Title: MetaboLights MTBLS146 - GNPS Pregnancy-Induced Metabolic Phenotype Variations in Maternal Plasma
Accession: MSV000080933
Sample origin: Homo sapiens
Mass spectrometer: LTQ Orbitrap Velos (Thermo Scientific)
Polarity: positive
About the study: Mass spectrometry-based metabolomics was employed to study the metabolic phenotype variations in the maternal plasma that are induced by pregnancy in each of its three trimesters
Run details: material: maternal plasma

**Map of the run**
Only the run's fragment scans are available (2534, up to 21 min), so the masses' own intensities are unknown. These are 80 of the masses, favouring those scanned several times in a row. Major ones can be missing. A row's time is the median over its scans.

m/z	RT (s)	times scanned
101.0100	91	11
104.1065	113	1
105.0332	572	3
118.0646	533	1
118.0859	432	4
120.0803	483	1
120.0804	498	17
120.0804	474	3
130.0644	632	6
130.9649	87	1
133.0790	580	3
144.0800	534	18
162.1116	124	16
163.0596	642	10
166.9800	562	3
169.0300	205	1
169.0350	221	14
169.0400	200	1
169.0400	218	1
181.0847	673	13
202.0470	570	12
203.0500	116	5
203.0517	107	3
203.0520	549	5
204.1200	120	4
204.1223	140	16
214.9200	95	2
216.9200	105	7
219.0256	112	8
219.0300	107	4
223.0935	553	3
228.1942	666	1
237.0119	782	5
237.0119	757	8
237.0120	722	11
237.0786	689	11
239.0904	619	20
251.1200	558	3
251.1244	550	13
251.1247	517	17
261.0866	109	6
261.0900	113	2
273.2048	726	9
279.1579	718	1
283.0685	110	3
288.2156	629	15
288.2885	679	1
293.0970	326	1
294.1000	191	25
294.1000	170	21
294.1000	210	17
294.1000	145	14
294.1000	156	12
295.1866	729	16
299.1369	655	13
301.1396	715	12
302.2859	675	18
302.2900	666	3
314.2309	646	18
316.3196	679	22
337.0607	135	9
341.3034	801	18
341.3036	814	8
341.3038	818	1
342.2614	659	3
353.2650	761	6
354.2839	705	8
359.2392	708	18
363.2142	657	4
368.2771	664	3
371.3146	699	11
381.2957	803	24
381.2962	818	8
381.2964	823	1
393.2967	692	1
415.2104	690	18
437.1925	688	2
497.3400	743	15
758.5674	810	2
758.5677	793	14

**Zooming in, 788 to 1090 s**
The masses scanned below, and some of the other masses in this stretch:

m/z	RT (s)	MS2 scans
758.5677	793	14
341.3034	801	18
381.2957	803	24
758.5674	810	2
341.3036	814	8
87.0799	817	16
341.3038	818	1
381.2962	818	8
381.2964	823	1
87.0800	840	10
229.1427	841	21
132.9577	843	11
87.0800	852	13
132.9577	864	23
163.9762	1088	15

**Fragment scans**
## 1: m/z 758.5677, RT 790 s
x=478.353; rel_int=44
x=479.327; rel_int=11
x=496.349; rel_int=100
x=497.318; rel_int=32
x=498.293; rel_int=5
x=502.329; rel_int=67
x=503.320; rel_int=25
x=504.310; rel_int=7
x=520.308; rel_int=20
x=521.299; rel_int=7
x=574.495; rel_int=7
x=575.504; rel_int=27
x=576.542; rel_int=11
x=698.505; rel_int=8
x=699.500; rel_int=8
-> Ion formula probably C42H81NO8P+. This scan alone may not settle the call.
Annotated peaks:
478.353 C28H48NO5+
502.329 C26H49NO6P+
504.310 C25H47NO7P+
520.308 C25H47NO8P+
575.504 C37H67O4+ (C5H14NO4P lost)
699.500 C39H72O8P+ (C3H9N lost)

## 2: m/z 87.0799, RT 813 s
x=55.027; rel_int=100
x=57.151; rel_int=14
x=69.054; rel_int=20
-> Ion formula probably C5H11O+. This scan alone may not settle the call. Much of the strong signal is not assigned to this ion.

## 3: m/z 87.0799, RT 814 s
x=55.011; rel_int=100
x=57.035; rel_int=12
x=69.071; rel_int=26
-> Ion formula probably C5H11O+. This scan alone may not settle the call. Much of the strong signal is not assigned to this ion.

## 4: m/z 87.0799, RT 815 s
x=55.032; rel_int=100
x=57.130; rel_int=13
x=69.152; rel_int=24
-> Ion formula probably C5H11O+. This scan alone may not settle the call. Much of the strong signal is not assigned to this ion.

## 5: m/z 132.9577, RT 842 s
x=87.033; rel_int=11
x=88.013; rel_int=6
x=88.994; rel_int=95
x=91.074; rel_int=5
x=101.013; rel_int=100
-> Reads as inorganic or metal-containing ion. This scan alone may not settle the call.

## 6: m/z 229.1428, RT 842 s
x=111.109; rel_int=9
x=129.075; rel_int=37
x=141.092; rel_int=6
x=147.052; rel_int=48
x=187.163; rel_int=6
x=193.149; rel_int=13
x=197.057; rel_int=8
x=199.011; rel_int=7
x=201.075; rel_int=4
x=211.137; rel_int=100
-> Ion formula probably C12H21O4+. Much of the strong signal is not assigned to this ion.

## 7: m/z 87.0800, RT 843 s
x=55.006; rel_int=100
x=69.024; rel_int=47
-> The ion is C5H11O+. This scan alone may not settle the call. Much of the strong signal is not assigned to this ion.

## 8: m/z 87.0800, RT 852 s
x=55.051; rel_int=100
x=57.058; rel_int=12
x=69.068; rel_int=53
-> Ion formula probably C5H11O+. This scan alone may not settle the call. Much of the strong signal is not assigned to this ion.

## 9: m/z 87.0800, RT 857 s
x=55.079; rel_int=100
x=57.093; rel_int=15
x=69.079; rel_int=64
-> Ion formula probably C5H11O+. This scan alone may not settle the call. Much of the strong signal is not assigned to this ion.

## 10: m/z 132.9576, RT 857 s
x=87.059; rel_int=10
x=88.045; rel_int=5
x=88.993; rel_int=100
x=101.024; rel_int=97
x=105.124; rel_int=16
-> Reads as inorganic or metal-containing ion. This scan alone may not settle the call.

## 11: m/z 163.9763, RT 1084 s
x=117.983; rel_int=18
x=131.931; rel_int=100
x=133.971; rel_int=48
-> Reads as inorganic or metal-containing ion. This scan alone may not settle the call.

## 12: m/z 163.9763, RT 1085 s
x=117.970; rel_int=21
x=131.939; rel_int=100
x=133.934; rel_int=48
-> Reads as inorganic or metal-containing ion.

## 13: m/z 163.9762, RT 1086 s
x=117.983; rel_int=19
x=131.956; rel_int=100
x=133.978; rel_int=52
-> Probably not a sample metabolite as such: iron adduct ion, FeC3H8O4+. This scan alone may not settle the call.

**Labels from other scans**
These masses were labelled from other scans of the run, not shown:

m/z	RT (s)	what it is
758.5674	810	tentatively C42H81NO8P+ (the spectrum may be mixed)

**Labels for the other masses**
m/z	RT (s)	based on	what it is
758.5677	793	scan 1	tentatively C42H81NO8P+
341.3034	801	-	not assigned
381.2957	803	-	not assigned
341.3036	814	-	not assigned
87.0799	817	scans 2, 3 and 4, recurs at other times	tentatively C5H11O+ (the spectrum may be mixed) (perhaps background, or a peak's tail)
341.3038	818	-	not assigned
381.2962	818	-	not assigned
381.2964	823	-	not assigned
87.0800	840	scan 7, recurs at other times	probably C5H11O+ (the spectrum may be mixed) (perhaps background, or a peak's tail)
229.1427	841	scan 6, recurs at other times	tentatively C12H21O4+ (the spectrum may be mixed) (perhaps background, or a peak's tail)
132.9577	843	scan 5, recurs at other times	probably an inorganic or metal-containing ion (perhaps background, or a peak's tail)
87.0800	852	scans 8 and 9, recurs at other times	tentatively C5H11O+ (the spectrum may be mixed) (perhaps background, or a peak's tail)
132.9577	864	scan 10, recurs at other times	probably an inorganic or metal-containing ion (perhaps background, or a peak's tail)
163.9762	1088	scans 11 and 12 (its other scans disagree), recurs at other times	probably an inorganic or metal-containing ion (perhaps background, or a peak's tail)